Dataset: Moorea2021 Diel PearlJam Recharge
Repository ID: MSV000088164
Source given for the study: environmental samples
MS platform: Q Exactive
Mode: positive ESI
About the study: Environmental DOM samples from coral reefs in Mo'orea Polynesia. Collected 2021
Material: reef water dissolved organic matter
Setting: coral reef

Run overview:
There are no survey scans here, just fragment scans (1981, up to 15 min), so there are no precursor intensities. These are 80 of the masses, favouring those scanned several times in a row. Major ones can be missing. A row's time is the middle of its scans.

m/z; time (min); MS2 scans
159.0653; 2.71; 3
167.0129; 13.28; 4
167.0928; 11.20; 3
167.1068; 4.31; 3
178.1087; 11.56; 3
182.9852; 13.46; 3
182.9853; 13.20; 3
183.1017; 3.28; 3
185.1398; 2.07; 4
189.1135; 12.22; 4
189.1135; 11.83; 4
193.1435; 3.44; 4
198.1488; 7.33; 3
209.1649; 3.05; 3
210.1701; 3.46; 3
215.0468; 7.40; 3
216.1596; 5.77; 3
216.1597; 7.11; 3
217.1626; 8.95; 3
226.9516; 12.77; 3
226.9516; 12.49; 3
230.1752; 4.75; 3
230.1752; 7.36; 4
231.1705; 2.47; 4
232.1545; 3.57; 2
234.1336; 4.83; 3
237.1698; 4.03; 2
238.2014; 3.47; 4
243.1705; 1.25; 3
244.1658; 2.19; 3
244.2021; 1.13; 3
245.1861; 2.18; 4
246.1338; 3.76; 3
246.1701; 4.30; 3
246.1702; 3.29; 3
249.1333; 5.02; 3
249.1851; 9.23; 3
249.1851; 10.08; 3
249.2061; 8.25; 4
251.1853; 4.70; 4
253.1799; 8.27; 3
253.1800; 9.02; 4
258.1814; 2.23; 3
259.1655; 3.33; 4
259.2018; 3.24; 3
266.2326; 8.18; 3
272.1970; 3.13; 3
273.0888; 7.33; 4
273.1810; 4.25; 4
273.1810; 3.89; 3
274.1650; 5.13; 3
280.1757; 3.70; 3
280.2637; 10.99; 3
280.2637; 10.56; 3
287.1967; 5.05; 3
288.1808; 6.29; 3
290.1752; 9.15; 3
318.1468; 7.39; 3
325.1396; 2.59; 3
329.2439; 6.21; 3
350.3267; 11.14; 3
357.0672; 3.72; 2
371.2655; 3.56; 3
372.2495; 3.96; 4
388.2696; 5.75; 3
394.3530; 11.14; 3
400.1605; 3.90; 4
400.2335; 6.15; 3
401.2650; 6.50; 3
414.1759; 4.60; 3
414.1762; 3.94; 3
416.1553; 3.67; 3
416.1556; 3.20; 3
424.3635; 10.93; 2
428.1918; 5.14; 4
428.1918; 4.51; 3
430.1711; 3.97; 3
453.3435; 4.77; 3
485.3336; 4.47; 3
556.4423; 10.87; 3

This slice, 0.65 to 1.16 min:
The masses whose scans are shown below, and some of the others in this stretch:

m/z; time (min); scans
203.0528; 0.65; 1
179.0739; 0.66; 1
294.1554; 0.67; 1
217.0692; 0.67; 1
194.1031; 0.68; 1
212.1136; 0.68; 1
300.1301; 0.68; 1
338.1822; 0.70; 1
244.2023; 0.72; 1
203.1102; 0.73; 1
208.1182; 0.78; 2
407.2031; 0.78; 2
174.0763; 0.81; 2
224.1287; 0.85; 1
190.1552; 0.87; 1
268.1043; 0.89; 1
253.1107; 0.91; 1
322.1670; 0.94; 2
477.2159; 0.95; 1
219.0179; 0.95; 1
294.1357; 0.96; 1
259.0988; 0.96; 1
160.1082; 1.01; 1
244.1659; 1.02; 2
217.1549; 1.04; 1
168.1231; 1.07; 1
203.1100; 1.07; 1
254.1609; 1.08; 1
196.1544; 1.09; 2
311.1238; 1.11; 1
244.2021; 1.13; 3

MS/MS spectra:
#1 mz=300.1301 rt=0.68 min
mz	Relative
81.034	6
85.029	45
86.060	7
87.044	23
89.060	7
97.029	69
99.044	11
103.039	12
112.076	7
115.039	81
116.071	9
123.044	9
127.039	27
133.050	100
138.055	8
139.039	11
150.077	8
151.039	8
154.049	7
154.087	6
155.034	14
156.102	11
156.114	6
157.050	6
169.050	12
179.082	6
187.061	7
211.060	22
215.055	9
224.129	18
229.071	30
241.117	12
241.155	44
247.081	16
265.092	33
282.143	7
Ion C10H22NO9+, likely [M+NH4]+ of C10H18O9; structure open.
Peaks: m/z 81.034 C5H5O+; m/z 85.029 C4H5O2+; m/z 87.044 C4H7O2+; m/z 89.060 C4H9O2+; m/z 97.029 C5H5O2+; m/z 99.044 C5H7O2+; m/z 103.039 C4H7O3+; m/z 115.039 C5H7O3+; m/z 123.044 C7H7O2+; m/z 127.039 C6H7O3+; m/z 133.050 C5H9O4+; m/z 139.039 C7H7O3+; m/z 150.077 C5H12NO4+; m/z 151.039 C8H7O3+; m/z 154.049 C7H8NO3+; m/z 154.087 C8H12NO2+; m/z 155.034 C7H7O4+; m/z 156.102 C8H14NO2+; m/z 157.050 C7H9O4+; m/z 169.050 C8H9O4+; m/z 187.061 C8H11O5+; m/z 211.060 C10H11O5+; m/z 215.055 C9H11O6+; m/z 229.071 C10H13O6+; m/z 247.081 C10H15O7+ loss of 2 H2O + NH3; m/z 265.092 C10H17O8+ loss of H2O + NH3

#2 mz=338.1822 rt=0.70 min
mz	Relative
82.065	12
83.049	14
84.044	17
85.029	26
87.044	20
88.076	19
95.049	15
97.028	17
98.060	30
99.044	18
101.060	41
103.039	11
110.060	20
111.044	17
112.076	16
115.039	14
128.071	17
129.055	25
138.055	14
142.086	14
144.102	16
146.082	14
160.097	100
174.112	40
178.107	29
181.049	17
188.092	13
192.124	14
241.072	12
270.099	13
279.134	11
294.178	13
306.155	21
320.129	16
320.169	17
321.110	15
Ion C14H28NO8+, likely [M+H]+ of C14H27NO8; structure open.
Peaks: m/z 82.065 C5H8N+; m/z 83.049 C5H7O+; m/z 84.044 C4H6NO+; m/z 85.029 C4H5O2+; m/z 87.044 C4H7O2+; m/z 88.076 C4H10NO+; m/z 95.049 C6H7O+; m/z 97.028 C5H5O2+; m/z 98.060 C5H8NO+; m/z 99.044 C5H7O2+; m/z 101.060 C5H9O2+; m/z 103.039 C4H7O3+; m/z 110.060 C6H8NO+; m/z 111.044 C6H7O2+; m/z 112.076 C6H10NO+; m/z 115.039 C5H7O3+; m/z 128.071 C6H10NO2+; m/z 129.055 C6H9O3+; m/z 138.055 C7H8NO2+; m/z 142.086 C7H12NO2+; m/z 144.102 C7H14NO2+; m/z 146.082 C6H12NO3+; m/z 160.097 C7H14NO3+; m/z 174.112 C8H16NO3+; m/z 178.107 C7H16NO4+; m/z 181.049 C9H9O4+; m/z 188.092 C8H14NO4+; m/z 306.155 C13H24NO7+ loss of CH4O

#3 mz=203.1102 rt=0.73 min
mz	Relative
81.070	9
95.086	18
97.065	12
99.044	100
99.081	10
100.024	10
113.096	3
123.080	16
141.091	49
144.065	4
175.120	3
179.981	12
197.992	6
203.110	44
Best ion formula, uncertain: C10H19O2S+.
Peaks: m/z 81.070 C6H9+; m/z 95.086 C7H11+; m/z 97.065 C6H9O+; m/z 99.044 C5H7O2+; m/z 99.081 C6H11O+; m/z 123.080 C8H11O+; m/z 141.091 C8H13O2+ loss of C2H6S; m/z 203.110 C10H19O2S+ (precursor)

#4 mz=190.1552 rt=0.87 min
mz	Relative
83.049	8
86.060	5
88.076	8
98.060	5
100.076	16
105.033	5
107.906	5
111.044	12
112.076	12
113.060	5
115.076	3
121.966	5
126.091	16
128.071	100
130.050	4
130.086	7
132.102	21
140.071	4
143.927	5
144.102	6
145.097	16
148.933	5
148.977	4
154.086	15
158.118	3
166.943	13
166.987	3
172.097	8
Losses from the precursor: C2H7N to 145.097. By mass alone: 145.097 C6H13N2O2+, 144.102 C7H14NO2+, 132.102 C6H14NO2+, 130.086 C6H12NO2+, 100.076 C5H10NO+, 88.076 C4H10NO+.

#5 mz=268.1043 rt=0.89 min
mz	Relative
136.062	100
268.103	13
[M+H]+ of C10H13N5O4, probably Adenosine, Nc1ncnc2c1ncn2C1OC(CO)C(O)C1O. A better scan would help confirm this.
Peaks: m/z 136.062 C5H6N5+ protonated adenine; m/z 268.103 C10H14N5O4+ (precursor)
Candidates for C10H13N5O4 [M+H]+, with the chance of each: Adenosine, Nc1ncnc2c1ncn2C1OC(CO)C(O)C1O 70%; other 30%

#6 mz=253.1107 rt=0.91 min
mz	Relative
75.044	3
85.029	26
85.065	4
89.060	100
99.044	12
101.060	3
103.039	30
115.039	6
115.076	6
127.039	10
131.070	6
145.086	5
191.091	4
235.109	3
By mass alone: 131.070 C6H11O3+, 115.076 C6H11O2+, 103.039 C4H7O3+, 89.060 C4H9O2+. Possible markers: 89.060 (polyethylene glycol unit). Formula candidates: C10H21O5S+, score 0.49.

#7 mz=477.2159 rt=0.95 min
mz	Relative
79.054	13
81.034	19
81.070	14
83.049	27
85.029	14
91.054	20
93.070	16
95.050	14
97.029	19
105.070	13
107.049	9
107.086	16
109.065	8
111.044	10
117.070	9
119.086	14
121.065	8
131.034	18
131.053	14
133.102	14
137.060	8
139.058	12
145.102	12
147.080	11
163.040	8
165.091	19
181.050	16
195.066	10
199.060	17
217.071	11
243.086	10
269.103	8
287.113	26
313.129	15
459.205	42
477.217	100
Losses from the precursor: H2O to 459.205. By mass alone: 165.091 C10H13O2+, 145.102 C11H13+, 137.060 C8H9O2+, 133.102 C10H13+, 131.034 C5H7O4+, 121.065 C8H9O+, 119.086 C9H11+, 117.070 C9H9+, 111.044 C6H7O2+, 109.065 C7H9O+, 107.086 C8H11+, 107.049 C7H7O+, 105.070 C8H9+, 97.029 C5H5O2+, 95.050 C6H7O+, 93.070 C7H9+, 91.054 C7H7+, 85.029 C4H5O2+, 83.049 C5H7O+, 81.070 C6H9+, 81.034 C5H5O+, 79.054 C6H7+. Possible markers: 91.054 (benzyl or tropylium). Formula candidates: C22H37O9S+, score 0.22.

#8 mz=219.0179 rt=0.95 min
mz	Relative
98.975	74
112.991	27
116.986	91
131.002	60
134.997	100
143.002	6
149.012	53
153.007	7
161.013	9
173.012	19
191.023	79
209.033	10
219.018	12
Reads as calcium adduct ion (CaC6H11O6+).

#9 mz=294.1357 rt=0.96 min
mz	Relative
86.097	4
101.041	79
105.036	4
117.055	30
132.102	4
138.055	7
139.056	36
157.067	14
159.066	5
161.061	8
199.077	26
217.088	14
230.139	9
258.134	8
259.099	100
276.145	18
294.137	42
Losses from the precursor: H2O + NH3 to 259.099. By mass alone: 138.055 C7H8NO2+, 117.055 C5H9O3+.

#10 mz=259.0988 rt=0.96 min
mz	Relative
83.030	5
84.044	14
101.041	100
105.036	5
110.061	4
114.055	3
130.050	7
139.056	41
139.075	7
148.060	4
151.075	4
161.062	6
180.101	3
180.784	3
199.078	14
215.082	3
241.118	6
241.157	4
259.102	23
Losses from the precursor: C2H4O2 to 199.078.

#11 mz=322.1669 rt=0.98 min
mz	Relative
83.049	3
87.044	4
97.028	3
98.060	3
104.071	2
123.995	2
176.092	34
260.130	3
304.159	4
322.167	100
By mass alone: 98.060 C5H8NO+, 97.028 C5H5O2+, 87.044 C4H7O2+, 83.049 C5H7O+.

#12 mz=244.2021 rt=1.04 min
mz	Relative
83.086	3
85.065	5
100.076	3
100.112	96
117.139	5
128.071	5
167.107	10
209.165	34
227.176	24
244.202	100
[M+H]+ of C12H25N3O2; best candidate, uncertain: N'-(6-aminohexyl)hexanediamide, NCCCCCCNC(=O)CCCCC(N)=O.
Peaks: m/z 85.065 C5H9O+; m/z 100.112 C6H14N+; m/z 117.139 C6H17N2+; m/z 128.071 C6H10NO2+; m/z 209.165 C12H21N2O+ loss of H2O + NH3; m/z 227.176 C12H23N2O2+ loss of NH3; m/z 244.202 C12H26N3O2+ (precursor)
Candidates for C12H25N3O2 [M+H]+, with the chance of each: N'-(6-aminohexyl)hexanediamide, NCCCCCCNC(=O)CCCCC(N)=O 51%; other 49%

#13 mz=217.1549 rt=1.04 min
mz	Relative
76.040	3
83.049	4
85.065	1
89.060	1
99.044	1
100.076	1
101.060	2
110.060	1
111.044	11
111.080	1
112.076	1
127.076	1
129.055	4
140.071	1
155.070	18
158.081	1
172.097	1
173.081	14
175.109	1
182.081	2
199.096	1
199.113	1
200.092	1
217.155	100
By mass alone: 172.097 C8H14NO3+, 158.081 C7H12NO3+, 129.055 C6H9O3+, 112.076 C6H10NO+, 101.060 C5H9O2+, 89.060 C4H9O2+, 83.049 C5H7O+, 76.040 C2H6NO2+.

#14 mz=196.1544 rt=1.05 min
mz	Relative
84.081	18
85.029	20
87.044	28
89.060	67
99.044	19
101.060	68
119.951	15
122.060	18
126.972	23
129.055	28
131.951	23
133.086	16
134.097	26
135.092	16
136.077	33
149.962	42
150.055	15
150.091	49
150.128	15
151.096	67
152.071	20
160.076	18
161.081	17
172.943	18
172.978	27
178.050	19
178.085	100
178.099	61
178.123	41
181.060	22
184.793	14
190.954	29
Best ion formula, uncertain: C8H22NO4+. A better scan would help confirm this.

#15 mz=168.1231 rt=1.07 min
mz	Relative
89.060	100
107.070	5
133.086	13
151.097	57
[M+NH4]+ of C6H14O4, probably Triethylene glycol, OCCOCCOCCO. Class: Organooxygen compounds.
Peaks: m/z 89.060 C4H9O2+ (piece *CCOCCO); m/z 107.070 C4H11O3+ (piece *OCCOCCO); m/z 133.086 C6H13O3+ loss of H2O + NH3; m/z 151.097 C6H15O4+ loss of NH3
Candidates for C6H14O4 [M+NH4]+, with the chance of each: Triethylene glycol, OCCOCCOCCO 81%; other 19%

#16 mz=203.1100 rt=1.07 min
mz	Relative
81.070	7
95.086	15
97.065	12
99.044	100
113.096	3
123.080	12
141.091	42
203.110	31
Best ion formula, uncertain: C10H19O2S+.
Peaks: m/z 81.070 C6H9+; m/z 95.086 C7H11+; m/z 97.065 C6H9O+; m/z 99.044 C5H7O2+; m/z 123.080 C8H11O+; m/z 141.091 C8H13O2+ loss of C2H6S; m/z 203.110 C10H19O2S+ (precursor)

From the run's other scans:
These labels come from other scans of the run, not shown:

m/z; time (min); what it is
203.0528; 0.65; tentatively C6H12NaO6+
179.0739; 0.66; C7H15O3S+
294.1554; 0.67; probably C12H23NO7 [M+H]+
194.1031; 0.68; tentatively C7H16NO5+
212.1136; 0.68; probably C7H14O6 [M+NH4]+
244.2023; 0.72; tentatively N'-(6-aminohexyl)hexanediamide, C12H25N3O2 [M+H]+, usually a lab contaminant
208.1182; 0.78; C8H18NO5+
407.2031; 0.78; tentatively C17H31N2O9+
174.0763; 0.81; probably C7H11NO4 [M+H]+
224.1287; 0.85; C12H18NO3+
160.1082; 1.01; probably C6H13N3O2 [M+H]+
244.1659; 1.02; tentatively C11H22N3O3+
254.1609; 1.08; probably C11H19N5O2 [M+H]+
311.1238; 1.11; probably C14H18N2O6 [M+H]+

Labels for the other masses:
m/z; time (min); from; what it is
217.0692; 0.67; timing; probably [M+Na]+ of the molecule that gives 212.1136 (C7H14O6)
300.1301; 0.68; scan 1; probably C10H18O9 [M+NH4]+
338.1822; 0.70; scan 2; probably C14H27NO8 [M+H]+
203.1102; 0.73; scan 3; tentatively C10H19O2S+
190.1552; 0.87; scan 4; not assigned
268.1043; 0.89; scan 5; likely Adenosine, C10H13N5O4 [M+H]+
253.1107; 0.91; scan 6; not assigned
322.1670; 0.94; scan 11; not assigned
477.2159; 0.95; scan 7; not assigned
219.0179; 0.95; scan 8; probably a calcium adduct ion
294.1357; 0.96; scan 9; not assigned
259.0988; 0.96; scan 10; not assigned
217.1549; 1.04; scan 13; not assigned
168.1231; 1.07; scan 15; likely Triethylene glycol, C6H14O4 [M+NH4]+, usually a lab contaminant
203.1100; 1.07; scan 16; tentatively C10H19O2S+
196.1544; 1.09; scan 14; tentatively C8H22NO4+
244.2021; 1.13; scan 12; tentatively N'-(6-aminohexyl)hexanediamide, C12H25N3O2 [M+H]+, usually a lab contaminant

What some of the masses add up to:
- At 0.68 min, 2 masses probably come from one molecule, C7H14O6: 212.1136 [M+NH4]+ and 217.0692 [M+Na]+.